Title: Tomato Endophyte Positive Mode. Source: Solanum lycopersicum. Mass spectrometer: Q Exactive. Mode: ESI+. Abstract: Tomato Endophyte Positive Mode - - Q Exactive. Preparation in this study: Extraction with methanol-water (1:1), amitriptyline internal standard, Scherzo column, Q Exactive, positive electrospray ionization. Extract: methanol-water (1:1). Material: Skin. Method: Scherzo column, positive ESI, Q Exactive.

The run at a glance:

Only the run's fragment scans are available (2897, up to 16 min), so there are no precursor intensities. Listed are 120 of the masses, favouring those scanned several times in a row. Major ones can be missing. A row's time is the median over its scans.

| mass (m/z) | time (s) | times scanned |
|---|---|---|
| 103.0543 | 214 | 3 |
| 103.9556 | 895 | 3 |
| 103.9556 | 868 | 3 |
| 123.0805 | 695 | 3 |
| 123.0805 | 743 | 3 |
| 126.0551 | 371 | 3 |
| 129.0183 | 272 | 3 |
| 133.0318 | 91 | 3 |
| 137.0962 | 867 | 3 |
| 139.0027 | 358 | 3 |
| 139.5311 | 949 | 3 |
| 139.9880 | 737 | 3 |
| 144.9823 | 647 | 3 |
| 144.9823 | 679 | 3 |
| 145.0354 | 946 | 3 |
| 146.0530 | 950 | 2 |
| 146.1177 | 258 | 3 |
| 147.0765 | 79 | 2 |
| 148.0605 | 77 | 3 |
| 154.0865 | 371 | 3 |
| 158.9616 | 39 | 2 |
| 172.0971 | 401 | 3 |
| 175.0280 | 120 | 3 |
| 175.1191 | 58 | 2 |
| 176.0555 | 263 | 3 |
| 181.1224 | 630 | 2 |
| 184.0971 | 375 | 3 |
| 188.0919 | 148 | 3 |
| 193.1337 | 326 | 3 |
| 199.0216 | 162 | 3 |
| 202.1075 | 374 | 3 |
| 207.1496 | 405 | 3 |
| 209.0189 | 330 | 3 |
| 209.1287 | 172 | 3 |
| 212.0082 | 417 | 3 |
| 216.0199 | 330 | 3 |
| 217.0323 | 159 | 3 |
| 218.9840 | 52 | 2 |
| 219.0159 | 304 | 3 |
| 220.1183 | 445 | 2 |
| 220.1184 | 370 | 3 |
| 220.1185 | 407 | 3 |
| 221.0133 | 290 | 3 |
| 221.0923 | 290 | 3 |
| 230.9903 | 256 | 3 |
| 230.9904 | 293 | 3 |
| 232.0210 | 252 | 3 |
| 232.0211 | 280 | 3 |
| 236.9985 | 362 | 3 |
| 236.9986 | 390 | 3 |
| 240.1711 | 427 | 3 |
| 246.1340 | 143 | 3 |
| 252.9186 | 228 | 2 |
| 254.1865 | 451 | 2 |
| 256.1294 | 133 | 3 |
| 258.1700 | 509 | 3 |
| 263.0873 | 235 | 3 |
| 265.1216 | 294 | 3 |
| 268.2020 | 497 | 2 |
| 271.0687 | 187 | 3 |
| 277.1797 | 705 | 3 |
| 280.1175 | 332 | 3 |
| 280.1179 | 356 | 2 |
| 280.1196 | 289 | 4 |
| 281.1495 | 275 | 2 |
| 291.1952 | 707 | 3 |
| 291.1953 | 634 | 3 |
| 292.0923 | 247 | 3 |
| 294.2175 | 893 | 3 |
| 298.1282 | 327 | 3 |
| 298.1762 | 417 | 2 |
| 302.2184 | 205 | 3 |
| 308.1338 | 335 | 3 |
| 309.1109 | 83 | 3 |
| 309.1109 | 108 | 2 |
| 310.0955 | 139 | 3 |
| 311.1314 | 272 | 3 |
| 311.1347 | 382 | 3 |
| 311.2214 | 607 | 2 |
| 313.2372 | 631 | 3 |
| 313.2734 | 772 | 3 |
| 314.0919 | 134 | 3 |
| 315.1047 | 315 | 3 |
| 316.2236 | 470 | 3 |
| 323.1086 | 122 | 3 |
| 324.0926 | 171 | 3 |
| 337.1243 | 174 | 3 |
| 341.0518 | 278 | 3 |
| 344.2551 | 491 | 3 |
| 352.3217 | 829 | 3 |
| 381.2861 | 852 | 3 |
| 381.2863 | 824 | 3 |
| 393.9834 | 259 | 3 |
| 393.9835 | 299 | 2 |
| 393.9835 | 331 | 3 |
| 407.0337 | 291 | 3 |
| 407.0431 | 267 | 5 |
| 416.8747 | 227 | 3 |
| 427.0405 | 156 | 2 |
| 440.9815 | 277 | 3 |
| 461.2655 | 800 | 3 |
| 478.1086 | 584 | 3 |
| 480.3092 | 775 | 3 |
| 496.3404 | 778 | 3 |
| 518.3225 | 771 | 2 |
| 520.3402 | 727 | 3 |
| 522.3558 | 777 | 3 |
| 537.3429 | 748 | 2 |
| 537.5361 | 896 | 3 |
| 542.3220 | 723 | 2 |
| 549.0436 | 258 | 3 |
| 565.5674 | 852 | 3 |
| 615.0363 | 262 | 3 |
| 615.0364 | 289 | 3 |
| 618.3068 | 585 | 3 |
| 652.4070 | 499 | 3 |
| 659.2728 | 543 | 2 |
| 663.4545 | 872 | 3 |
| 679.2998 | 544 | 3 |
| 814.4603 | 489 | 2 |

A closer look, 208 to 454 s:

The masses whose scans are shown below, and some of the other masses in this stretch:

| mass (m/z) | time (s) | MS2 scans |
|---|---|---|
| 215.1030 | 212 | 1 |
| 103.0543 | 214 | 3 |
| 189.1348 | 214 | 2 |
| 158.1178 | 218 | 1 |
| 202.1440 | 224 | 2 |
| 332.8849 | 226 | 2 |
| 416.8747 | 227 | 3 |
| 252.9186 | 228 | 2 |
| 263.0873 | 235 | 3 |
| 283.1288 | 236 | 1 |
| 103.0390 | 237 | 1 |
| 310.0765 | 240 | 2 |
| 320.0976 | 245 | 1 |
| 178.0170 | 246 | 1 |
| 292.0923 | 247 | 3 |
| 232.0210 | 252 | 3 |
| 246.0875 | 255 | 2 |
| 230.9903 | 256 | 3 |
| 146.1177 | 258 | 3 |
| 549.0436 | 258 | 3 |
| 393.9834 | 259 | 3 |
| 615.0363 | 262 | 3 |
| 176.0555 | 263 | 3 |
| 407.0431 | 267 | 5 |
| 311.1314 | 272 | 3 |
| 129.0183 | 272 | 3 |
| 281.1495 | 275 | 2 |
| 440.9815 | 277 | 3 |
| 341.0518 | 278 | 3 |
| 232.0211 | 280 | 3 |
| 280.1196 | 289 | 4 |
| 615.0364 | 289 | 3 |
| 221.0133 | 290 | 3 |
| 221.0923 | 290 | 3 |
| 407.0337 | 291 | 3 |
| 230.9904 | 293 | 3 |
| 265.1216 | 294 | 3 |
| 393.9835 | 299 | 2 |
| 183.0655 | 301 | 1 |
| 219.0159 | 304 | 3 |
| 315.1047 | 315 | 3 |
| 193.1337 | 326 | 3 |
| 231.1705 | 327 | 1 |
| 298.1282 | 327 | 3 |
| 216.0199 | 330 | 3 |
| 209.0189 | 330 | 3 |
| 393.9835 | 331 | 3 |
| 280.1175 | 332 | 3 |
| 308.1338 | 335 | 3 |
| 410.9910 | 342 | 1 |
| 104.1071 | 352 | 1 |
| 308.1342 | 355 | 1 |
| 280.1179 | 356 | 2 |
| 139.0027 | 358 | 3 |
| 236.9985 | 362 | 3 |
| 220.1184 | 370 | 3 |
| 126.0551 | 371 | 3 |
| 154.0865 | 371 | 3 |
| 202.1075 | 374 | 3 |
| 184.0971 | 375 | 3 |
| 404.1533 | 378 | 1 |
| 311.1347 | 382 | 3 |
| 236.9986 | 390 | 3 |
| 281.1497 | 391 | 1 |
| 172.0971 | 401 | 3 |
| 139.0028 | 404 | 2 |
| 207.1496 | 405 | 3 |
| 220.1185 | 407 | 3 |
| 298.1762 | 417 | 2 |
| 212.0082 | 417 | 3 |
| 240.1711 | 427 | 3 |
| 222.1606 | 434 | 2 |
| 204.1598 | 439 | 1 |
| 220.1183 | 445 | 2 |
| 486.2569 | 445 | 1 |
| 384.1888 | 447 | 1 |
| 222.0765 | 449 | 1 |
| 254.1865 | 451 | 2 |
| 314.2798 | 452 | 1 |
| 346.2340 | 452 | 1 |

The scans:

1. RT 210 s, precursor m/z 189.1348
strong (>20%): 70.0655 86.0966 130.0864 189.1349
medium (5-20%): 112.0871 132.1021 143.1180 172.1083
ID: C7H17N4O2+; most likely C7H16N4O2 as [M+H]+. No structure assigned. Class: Carboxylic acids and derivatives.
Peaks:
  189.1349 C7H17N4O2+ precursor
  172.1083 C7H14N3O2+ loss of NH3
  132.1021 C6H14NO2+ loss of CH3N3
  130.0864 C6H12NO2+ loss of CH5N3
  112.0871 C5H10N3+ loss of C2H7NO2
  86.0966 C5H12N+
  70.0655 C4H8N+
Ranked candidates for C7H16N4O2 [M+H]+:
  Arginine methyl ester, COC(=O)C(N)CCCN=C(N)N: 0.16
  something else: 0.84

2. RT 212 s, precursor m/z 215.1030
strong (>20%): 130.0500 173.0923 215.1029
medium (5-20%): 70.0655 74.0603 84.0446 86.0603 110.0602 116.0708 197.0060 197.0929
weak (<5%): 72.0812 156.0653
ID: Ion formula C9H15N2O4+; adduct and structure open.
Peaks:
  215.1029 C9H15N2O4+ precursor
  197.0929 C9H13N2O3+ loss of H2O
  173.0923 C7H13N2O3+ loss of C2H2O
  156.0653 C7H10NO3+ loss of C2H5NO
  130.0500 C5H8NO3+ loss of C4H7NO
  116.0708 C5H10NO2+ loss of C4H5NO2
  110.0602 C6H8NO+
  86.0603 C4H8NO+
  84.0446 C4H6NO+
  74.0603 C3H8NO+
  72.0812 C4H10N+
  70.0655 C4H8N+

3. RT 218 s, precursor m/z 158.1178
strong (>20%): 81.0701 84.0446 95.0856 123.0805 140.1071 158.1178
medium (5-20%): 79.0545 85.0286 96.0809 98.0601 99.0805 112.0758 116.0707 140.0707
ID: C8H16NO2+; most likely C8H15NO2 as [M+H]+. No structure assigned.
Peaks:
  158.1178 C8H16NO2+ precursor
  140.1071 C8H14NO+ loss of H2O
  123.0805 C8H11O+ loss of H2O + NH3
  116.0707 C5H10NO2+ loss of C3H6
  112.0758 C6H10NO+ loss of C2H6O
  99.0805 C6H11O+ loss of C2H5NO
  98.0601 C5H8NO+ loss of C3H8O
  96.0809 C6H10N+ loss of C2H6O2
  95.0856 C7H11+ loss of CH5NO2
  85.0286 C4H5O2+ loss of C4H11N
  84.0446 C4H6NO+ loss of C4H10O
  81.0701 C6H9+ loss of C2H7NO2
  79.0545 C6H7+

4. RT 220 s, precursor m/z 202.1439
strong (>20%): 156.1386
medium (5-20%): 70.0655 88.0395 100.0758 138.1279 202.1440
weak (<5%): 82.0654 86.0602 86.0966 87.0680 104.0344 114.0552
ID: C10H20NO3+; most likely C10H19NO3 as [M+H]+. No structure assigned. Class: Carboxylic acids and derivatives.
Peaks:
  202.1440 C10H20NO3+ precursor
  156.1386 C9H18NO+ loss of CH2O2
  138.1279 C9H16N+ loss of CH2O2 + H2O
  100.0758 C5H10NO+
  88.0395 C3H6NO2+
  70.0655 C4H8N+
Ranked candidates for C10H19NO3 [M+H]+:
  CC(=O)C(C)NC(CC(C)C)C(=O)O (in silico): 0.08
  CCC(C)C(NC(C)C(C)=O)C(=O)O (in silico): 0.07
  something else: 0.85

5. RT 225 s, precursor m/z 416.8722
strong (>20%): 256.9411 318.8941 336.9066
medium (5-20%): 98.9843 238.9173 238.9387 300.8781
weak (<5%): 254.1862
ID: Reads as inorganic or metal-containing ion.

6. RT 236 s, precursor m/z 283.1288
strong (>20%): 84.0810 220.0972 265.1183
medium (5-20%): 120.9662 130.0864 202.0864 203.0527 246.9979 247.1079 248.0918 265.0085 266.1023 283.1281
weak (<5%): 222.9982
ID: C13H19N2O5+; most likely C13H18N2O5 as [M+H]+. No structure assigned.
Peaks:
  283.1281 C13H19N2O5+ precursor
  266.1023 C13H16NO5+ loss of NH3
  265.1183 C13H17N2O4+ loss of H2O
  248.0918 C13H14NO4+ loss of H2O + NH3
  247.1079 C13H15N2O3+ loss of 2 H2O
  220.0972 C12H14NO3+ loss of CH5NO2
  202.0864 C12H12NO2+
  130.0864 C6H12NO2+
  84.0810 C5H10N+
Ranked candidates for C13H18N2O5 [M+H]+:
  NCCCCC(Nc1cc(C(=O)O)ccc1O)C(=O)O (in silico): 0.14
  NCCCCC(Nc1c(O)cccc1C(=O)O)C(=O)O (in silico): 0.04
  something else: 0.82

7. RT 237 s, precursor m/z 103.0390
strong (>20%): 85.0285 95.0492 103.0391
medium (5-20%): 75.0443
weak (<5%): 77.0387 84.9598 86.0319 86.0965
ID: C4H7O3+; most likely C4H6O3 as [M+H]+. No structure assigned.
Peaks:
  103.0391 C4H7O3+ precursor
  85.0285 C4H5O2+ loss of H2O
  75.0443 C3H7O2+ loss of CO
Ranked candidates for C4H6O3 [M+H]+:
  Acetoacetic acid, CC(=O)CC(=O)O: 0.20
  3-hydroxyoxolan-2-one, O=C1OCCC1O: 0.07
  O=C1CC(O)CO1: 0.05
  2-Oxobutyric acid, CCC(=O)C(=O)O: 0.04
  something else: 0.64

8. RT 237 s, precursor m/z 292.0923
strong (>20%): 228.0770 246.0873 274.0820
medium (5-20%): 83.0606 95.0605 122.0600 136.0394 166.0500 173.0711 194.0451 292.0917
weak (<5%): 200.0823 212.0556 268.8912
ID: C13H14N3O5+; most likely C13H13N3O5 as [M+H]+. No structure assigned.
Peaks:
  292.0917 C13H14N3O5+ precursor
  274.0820 C13H12N3O4+ loss of H2O
  246.0873 C12H12N3O3+ loss of CH2O2
  228.0770 C12H10N3O2+ loss of CH2O2 + H2O
  212.0556 C9H10NO5+ loss of C4H4N2
  200.0823 C11H10N3O+ loss of C2H4O4
  194.0451 C9H8NO4+ loss of C4H6N2O
  173.0711 C10H9N2O+
  166.0500 C8H8NO3+
  136.0394 C7H6NO2+
  122.0600 C7H8NO+
  95.0605 C5H7N2+
  83.0606 C4H7N2+

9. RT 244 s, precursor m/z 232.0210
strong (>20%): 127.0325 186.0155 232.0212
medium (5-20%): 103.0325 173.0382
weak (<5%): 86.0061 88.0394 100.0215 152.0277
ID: C7H10N3O2S2+; most likely C7H9N3O2S2 as [M+H]+. No structure assigned.
Peaks:
  232.0212 C7H10N3O2S2+ precursor
  186.0155 C6H8N3S2+ loss of CH2O2
  173.0382 C6H9N2O2S+ loss of CHNS
  127.0325 C5H7N2S+
  103.0325 C3H7N2S+
  88.0394 C3H6NO2+
  86.0061 C3H4NS+
Ranked candidates for C7H9N3O2S2 [M+H]+:
  O=C(O)C1CSC(N2CCNC2=S)=N1 (in silico): 0.13
  O=C(O)C1CSC(NC2=NCCS2)=N1 (in silico): 0.03
  something else: 0.84

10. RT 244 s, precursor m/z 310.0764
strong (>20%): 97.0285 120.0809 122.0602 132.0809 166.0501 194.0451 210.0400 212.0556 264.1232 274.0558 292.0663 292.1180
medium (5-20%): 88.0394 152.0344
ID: Ion formula probably C10H16NO10+.
Peaks:
  292.0663 C10H14NO9+ loss of H2O
  274.0558 C10H12NO8+ loss of 2 H2O
  212.0556 C9H10NO5+
  210.0400 C9H8NO5+
  194.0451 C9H8NO4+
  166.0501 C8H8NO3+
  152.0344 C7H6NO3+
  122.0602 C7H8NO+
  120.0809 C8H10N+
  97.0285 C5H5O2+
  88.0394 C3H6NO2+

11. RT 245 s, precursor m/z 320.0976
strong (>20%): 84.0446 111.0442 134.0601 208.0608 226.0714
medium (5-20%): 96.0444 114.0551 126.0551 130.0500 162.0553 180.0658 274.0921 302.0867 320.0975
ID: Ion formula C12H18NO9+; adduct and structure open.
Peaks:
  320.0975 C12H18NO9+ precursor
  302.0867 C12H16NO8+ loss of H2O
  274.0921 C11H16NO7+ loss of CH2O2
  226.0714 C10H12NO5+ loss of C2H6O4
  208.0608 C10H10NO4+
  180.0658 C9H10NO3+
  162.0553 C9H8NO2+
  134.0601 C8H8NO+
  130.0500 C5H8NO3+
  126.0551 C6H8NO2+
  114.0551 C5H8NO2+
  111.0442 C6H7O2+
  96.0444 C5H6NO+
  84.0446 C4H6NO+

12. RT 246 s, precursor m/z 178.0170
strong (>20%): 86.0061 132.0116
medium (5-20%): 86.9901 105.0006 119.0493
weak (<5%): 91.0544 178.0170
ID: Ion formula C5H8NO4S+; adduct and structure open.
Peaks:
  178.0170 C5H8NO4S+ precursor
  132.0116 C4H6NO2S+ loss of CH2O2
  105.0006 C3H5O2S+ loss of C2H3NO2
  86.9901 C3H3OS+ loss of C2H5NO3
  86.0061 C3H4NS+ loss of C2H4O4

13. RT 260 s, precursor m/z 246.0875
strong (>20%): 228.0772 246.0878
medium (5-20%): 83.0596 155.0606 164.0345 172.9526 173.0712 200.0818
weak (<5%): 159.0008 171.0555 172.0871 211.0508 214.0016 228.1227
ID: Ion formula C12H12N3O3+; adduct and structure open.
Peaks:
  246.0878 C12H12N3O3+ precursor
  228.0772 C12H10N3O2+ loss of H2O
  200.0818 C11H10N3O+ loss of CH2O2
  173.0712 C10H9N2O+ loss of C2H3NO2
  172.0871 C10H10N3+ loss of C2H2O3
  171.0555 C10H7N2O+ loss of C2H5NO2
  164.0345 C8H6NO3+ loss of C4H6N2
  155.0606 C10H7N2+ loss of C2H5NO3
  83.0596 C4H7N2+

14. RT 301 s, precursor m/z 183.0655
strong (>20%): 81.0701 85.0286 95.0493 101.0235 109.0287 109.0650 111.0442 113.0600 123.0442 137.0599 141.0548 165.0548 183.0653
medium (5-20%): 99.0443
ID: Level 3: related to the [M+H]+ ion of 2-(hydroxymethyl)benzoic acid, O=C(O)c1ccccc1CO, with +CH2O (+30.0106 Da). Ion C9H11O4+, neutral C9H10O4. The scaffold is a hypothesis.
Peaks:
  183.0653 C9H11O4+ precursor
  165.0548 C9H9O3+ loss of H2O
  141.0548 C7H9O3+ loss of C2H2O
  137.0599 C8H9O2+ loss of CH2O2
  123.0442 C7H7O2+ loss of C2H4O2
  113.0600 C6H9O2+ loss of C3H2O2
  111.0442 C6H7O2+ loss of C3H4O2
  109.0650 C7H9O+ loss of C2H2O3
  109.0287 C6H5O2+ loss of C3H6O2
  101.0235 C4H5O3+ loss of C5H6O
  99.0443 C5H7O2+ loss of C4H4O2
  95.0493 C6H7O+ loss of C3H4O3
  85.0286 C4H5O2+ loss of C5H6O2
  81.0701 C6H9+

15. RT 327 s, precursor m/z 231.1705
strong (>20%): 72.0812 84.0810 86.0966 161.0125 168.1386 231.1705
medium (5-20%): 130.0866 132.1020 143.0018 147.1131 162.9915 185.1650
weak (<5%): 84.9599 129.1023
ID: Ion formula C11H23N2O3+; adduct and structure open. Class: Carboxylic acids and derivatives.
Peaks:
  231.1705 C11H23N2O3+ precursor
  185.1650 C10H21N2O+ loss of CH2O2
  168.1386 C10H18NO+ loss of CH5NO2
  147.1131 C6H15N2O2+ loss of C5H8O
  132.1020 C6H14NO2+ loss of C5H9NO
  130.0866 C6H12NO2+
  129.1023 C6H13N2O+
  86.0966 C5H12N+
  84.0810 C5H10N+
  72.0812 C4H10N+

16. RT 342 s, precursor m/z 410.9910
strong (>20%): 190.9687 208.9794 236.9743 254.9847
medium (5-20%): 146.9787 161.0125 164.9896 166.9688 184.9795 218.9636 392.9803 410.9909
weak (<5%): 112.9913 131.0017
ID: Reads as inorganic or metal-containing ion.

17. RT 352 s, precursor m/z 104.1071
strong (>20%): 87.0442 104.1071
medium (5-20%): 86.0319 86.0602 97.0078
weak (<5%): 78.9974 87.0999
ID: Ion formula probably C5H14NO+.

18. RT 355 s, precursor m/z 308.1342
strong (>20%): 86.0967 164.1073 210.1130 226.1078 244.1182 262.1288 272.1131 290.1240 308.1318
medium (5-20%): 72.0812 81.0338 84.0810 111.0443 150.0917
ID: C12H22NO8+; most likely C12H21NO8 as [M+H]+. No structure assigned.
Peaks:
  308.1318 C12H22NO8+ precursor
  290.1240 C12H20NO7+ loss of H2O
  272.1131 C12H18NO6+ loss of 2 H2O
  262.1288 C11H20NO6+ loss of CH2O2
  244.1182 C11H18NO5+ loss of CH2O2 + H2O
  226.1078 C11H16NO4+
  210.1130 C11H16NO3+
  164.1073 C10H14NO+
  150.0917 C9H12NO+
  111.0443 C6H7O2+
  86.0967 C5H12N+
  84.0810 C5H10N+
  81.0338 C5H5O+
  72.0812 C4H10N+
Ranked candidates for C12H21NO8 [M+H]+:
  CC(C)CC(NC(=O)C1OC(O)C(O)C(O)C1O)C(=O)O (in silico): 0.10
  something else: 0.90

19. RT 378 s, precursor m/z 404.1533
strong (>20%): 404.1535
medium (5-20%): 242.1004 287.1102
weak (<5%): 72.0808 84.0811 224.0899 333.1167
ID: C15H27NNaO10+; most likely C15H27NO10 as [M+Na]+. No structure assigned.
Peaks:
  404.1535 C15H27NNaO10+ precursor
  333.1167 C12H22NaO9+ loss of C3H5NO
  287.1102 C11H20NaO7+
  242.1004 C9H17NNaO5+
  224.0899 C9H15NNaO4+
  84.0811 C5H10N+
  72.0808 C4H10N+
Ranked candidates for C15H27NO10 [M+Na]+:
  CC(C)(COC1OC(CO)C(O)C(O)C1O)C(O)C(=O)NCCC(=O)O: 0.19
  something else: 0.81

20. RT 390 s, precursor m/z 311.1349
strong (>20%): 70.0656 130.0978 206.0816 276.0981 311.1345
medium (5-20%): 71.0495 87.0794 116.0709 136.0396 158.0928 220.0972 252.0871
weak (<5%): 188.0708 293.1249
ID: C13H19N4O5+; most likely C13H18N4O5 as [M+H]+. No structure assigned.
Peaks:
  311.1345 C13H19N4O5+ precursor
  293.1249 C13H17N4O4+ loss of H2O
  276.0981 C13H14N3O4+ loss of H2O + NH3
  252.0871 C12H14NO5+ loss of CH5N3
  220.0972 C12H14NO3+ loss of CH5N3O2
  206.0816 C11H12NO3+
  188.0708 C11H10NO2+
  158.0928 C6H12N3O2+
  136.0396 C7H6NO2+
  130.0978 C5H12N3O+
  116.0709 C5H10NO2+
  71.0495 C4H7O+
  70.0656 C4H8N+

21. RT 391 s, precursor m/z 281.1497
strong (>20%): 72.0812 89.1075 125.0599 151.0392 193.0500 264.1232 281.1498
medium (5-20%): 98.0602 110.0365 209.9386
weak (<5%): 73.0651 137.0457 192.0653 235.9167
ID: C14H21N2O4+; most likely C14H20N2O4 as [M+H]+. No structure assigned.
Peaks:
  281.1498 C14H21N2O4+ precursor
  264.1232 C14H18NO4+ loss of NH3
  193.0500 C10H9O4+ loss of C4H12N2
  192.0653 C10H10NO3+ loss of C4H11NO
  151.0392 C8H7O3+
  125.0599 C7H9O2+
  110.0365 C6H6O2+•
  98.0602 C5H8NO+
  89.1075 C4H13N2+
  72.0812 C4H10N+
Ranked candidates for C14H20N2O4 [M+H]+:
  COc1cc(C(=O)CC(=O)NCCCCN)ccc1O (in silico): 0.16
  something else: 0.84

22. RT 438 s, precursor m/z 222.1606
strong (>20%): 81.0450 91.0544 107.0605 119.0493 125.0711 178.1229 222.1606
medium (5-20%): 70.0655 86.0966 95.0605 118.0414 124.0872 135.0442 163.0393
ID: Ion formula C12H20N3O+; adduct and structure open. This ion alone may not settle the call.
Peaks:
  222.1606 C12H20N3O+ precursor
  178.1229 C11H16NO+ loss of CH4N2
  125.0711 C6H9N2O+ loss of C6H11N
  124.0872 C6H10N3+ loss of C6H10O
  119.0493 C8H7O+
  118.0414 C8H6O+•
  107.0605 C6H7N2+
  95.0605 C5H7N2+
  91.0544 C7H7+
  86.0966 C5H12N+
  81.0450 C4H5N2+
  70.0655 C4H8N+

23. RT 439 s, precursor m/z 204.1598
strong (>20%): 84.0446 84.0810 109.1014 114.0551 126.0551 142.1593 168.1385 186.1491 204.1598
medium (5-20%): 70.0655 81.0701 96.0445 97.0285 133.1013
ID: Ion formula C10H22NO3+; adduct and structure open.
Peaks:
  204.1598 C10H22NO3+ precursor
  186.1491 C10H20NO2+ loss of H2O
  168.1385 C10H18NO+ loss of 2 H2O
  142.1593 C9H20N+ loss of CH2O3
  133.1013 C10H13+
  109.1014 C8H13+
  97.0285 C5H5O2+
  96.0445 C5H6NO+
  84.0810 C5H10N+
  84.0446 C4H6NO+
  81.0701 C6H9+
  70.0655 C4H8N+

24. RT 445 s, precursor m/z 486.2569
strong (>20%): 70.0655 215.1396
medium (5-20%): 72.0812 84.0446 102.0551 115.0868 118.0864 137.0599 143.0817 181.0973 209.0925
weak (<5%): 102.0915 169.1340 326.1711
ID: C21H36N5O8+; most likely C21H35N5O8 as [M+H]+. No structure assigned. Class: Polypeptides.
Peaks:
  215.1396 C10H19N2O3+
  209.0925 C10H13N2O3+
  181.0973 C9H13N2O2+
  143.0817 C6H11N2O2+
  137.0599 C8H9O2+
  118.0864 C5H12NO2+
  115.0868 C5H11N2O+
  102.0551 C4H8NO2+
  84.0446 C4H6NO+
  72.0812 C4H10N+
  70.0655 C4H8N+
Ranked candidates for C21H35N5O8 [M+H]+:
  CC(N)C(=O)NC(C)C(=O)NC(CCC(=O)O)C(=O)N1CCCC1C(=O)NC(C(=O)O)C(C)C (in silico): 0.17
  something else: 0.83

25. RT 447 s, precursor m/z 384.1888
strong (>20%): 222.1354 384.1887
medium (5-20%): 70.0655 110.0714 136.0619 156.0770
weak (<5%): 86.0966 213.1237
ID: C16H26N5O6+; most likely C16H25N5O6 as [M+H]+. No structure assigned.
Peaks:
  384.1887 C16H26N5O6+ precursor
  222.1354 C10H16N5O+
  156.0770 C6H10N3O2+
  136.0619 C5H6N5+
  110.0714 C5H8N3+
  70.0655 C4H8N+
Ranked candidates for C16H25N5O6 [M+H]+:
  Dihydrozeatin O-Glucoside, CC(CCNc1ncnc2[nH]cnc12)COC1OC(CO)C(O)C(O)C1O: 0.22
  Dihydrozeatin-9-glucoside, CC(CO)CCNc1ncnc2c1ncn2C1OC(CO)C(O)C(O)C1O: 0.20
  dihydrozeatin-7-N-glucose, CC(CO)CCNc1ncnc2ncn(C3OC(CO)C(O)C(O)C3O)c12: 0.19
  something else: 0.39

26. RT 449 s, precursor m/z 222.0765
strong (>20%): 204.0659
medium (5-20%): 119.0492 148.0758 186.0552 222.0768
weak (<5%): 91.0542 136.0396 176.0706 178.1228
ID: Ion formula C11H12NO4+; adduct and structure open.
Peaks:
  222.0768 C11H12NO4+ precursor
  204.0659 C11H10NO3+ loss of H2O
  186.0552 C11H8NO2+ loss of 2 H2O
  176.0706 C10H10NO2+ loss of CH2O2
  148.0758 C9H10NO+ loss of C2H2O3
  119.0492 C8H7O+

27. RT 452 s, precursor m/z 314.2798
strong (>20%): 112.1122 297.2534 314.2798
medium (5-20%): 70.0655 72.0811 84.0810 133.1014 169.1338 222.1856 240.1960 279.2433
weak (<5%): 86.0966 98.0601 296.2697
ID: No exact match. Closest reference: 3-hydroxydecanoyl spermidine, CCCCCCCC(O)CC(=O)NCCCCNCCCN ([M+H]+ 316.2959), shifted by -2.0157 (-H2). Formula C17H35N3O2, [M+H]+. The link is tentative.
Peaks:
  314.2798 C17H36N3O2+ precursor
  297.2534 C17H33N2O2+ loss of NH3
  296.2697 C17H34N3O+ loss of H2O
  279.2433 C17H31N2O+ loss of H2O + NH3
  240.1960 C14H26NO2+ loss of C3H10N2
  222.1856 C14H24NO+
  169.1338 C9H17N2O+
  133.1014 C10H13+
  112.1122 C7H14N+
  98.0601 C5H8NO+
  84.0810 C5H10N+
  72.0811 C4H10N+
  70.0655 C4H8N+

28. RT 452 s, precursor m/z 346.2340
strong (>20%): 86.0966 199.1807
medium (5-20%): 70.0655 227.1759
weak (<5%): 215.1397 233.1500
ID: Tentatively Leu-Leu-Thr, CC(C)CC(N)C(=O)NC(CC(C)C)C(=O)NC(C(=O)O)C(C)O or a related isomer (C16H31N3O5, [M+H]+).
Peaks:
  227.1759 C12H23N2O2+
  199.1807 C11H23N2O+
  86.0966 C5H12N+
  70.0655 C4H8N+

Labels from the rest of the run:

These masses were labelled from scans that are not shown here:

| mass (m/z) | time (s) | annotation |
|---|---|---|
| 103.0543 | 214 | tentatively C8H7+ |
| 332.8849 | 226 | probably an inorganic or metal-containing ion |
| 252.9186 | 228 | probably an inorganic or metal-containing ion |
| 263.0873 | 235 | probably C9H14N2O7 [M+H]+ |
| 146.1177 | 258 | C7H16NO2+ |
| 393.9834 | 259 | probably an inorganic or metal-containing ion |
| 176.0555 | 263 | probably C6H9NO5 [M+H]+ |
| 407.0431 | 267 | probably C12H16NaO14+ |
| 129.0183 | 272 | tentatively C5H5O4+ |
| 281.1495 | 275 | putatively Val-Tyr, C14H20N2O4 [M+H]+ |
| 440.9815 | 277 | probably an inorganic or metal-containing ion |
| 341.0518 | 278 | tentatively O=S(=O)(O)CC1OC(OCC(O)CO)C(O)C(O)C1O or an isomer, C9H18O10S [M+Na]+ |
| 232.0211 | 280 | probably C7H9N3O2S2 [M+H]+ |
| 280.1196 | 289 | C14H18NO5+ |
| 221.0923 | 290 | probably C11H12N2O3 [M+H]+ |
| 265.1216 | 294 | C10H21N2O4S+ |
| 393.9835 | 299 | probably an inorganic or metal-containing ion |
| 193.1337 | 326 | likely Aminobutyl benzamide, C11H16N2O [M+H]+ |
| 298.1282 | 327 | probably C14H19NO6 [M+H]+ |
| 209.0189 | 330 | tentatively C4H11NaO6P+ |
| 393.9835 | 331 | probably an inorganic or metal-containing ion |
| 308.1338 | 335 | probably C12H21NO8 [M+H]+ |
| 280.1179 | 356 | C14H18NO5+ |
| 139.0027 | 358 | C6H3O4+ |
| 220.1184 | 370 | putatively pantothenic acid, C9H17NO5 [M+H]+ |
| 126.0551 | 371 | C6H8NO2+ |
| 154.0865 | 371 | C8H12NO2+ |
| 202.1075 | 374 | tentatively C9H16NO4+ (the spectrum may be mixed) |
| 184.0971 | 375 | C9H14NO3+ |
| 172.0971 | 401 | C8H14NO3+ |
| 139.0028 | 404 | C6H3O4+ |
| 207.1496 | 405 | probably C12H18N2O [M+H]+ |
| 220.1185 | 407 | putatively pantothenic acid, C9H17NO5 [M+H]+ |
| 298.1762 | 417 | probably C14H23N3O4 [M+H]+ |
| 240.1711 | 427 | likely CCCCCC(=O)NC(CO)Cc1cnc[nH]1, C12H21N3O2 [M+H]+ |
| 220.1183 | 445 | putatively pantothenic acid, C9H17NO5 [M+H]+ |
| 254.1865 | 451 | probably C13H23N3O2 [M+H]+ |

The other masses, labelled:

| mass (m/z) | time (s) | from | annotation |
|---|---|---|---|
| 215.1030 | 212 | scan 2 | C9H15N2O4+ |
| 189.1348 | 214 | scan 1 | probably C7H16N4O2 [M+H]+ |
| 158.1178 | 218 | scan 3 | probably C8H15NO2 [M+H]+ |
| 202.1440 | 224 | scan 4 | probably C10H19NO3 [M+H]+ |
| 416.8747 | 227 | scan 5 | probably an inorganic or metal-containing ion |
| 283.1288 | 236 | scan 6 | probably C13H18N2O5 [M+H]+ |
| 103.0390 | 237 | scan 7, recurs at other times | probably C4H6O3 [M+H]+ (perhaps background, or a peak's tail) |
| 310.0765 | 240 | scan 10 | tentatively C10H16NO10+ |
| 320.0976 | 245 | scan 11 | C12H18NO9+ |
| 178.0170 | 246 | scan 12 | C5H8NO4S+ |
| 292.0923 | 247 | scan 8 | probably C13H13N3O5 [M+H]+ |
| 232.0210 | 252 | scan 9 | probably C7H9N3O2S2 [M+H]+ |
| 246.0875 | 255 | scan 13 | C12H12N3O3+ |
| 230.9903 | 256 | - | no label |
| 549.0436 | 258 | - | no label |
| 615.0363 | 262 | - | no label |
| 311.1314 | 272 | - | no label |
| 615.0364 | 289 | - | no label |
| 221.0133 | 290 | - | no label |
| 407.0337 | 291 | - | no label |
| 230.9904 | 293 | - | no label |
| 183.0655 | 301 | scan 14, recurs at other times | probably C9H10O4 [M+H]+ (perhaps background, or a peak's tail) |
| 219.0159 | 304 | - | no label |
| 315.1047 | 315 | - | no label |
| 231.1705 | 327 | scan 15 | C11H23N2O3+ |
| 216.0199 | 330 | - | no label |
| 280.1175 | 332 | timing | probably [M+H-H2O]+ of the molecule that gives 298.1282 (C14H19NO6) |
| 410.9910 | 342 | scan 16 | probably an inorganic or metal-containing ion |
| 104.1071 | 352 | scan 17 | tentatively C5H14NO+ |
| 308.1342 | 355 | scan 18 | probably C12H21NO8 [M+H]+ |
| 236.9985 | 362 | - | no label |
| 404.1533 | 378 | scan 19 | probably C15H27NO10 [M+Na]+ |
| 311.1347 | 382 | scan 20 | probably C13H18N4O5 [M+H]+ |
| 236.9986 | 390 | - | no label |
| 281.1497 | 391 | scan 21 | probably C14H20N2O4 [M+H]+ |
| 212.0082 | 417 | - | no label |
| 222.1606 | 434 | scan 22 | probably C12H20N3O+ |
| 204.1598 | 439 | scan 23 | C10H22NO3+ |
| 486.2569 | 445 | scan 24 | probably C21H35N5O8 [M+H]+ |
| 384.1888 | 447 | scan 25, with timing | probably C16H25N5O6 [M+H]+, though it may just be [M+K]+ of the molecule that gives 346.2340 (tentatively Leu-Leu-Thr or an isomer) |
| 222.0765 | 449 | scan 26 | C11H12NO4+ |
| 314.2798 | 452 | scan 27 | probably C17H35N3O2 [M+H]+ |
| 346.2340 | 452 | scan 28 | tentatively Leu-Leu-Thr or an isomer, C16H31N3O5 [M+H]+ |

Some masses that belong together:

- At 327 s, 2 masses probably come from one molecule, C14H19NO6: 298.1282 [M+H]+ and 280.1175 [M+H-H2O]+.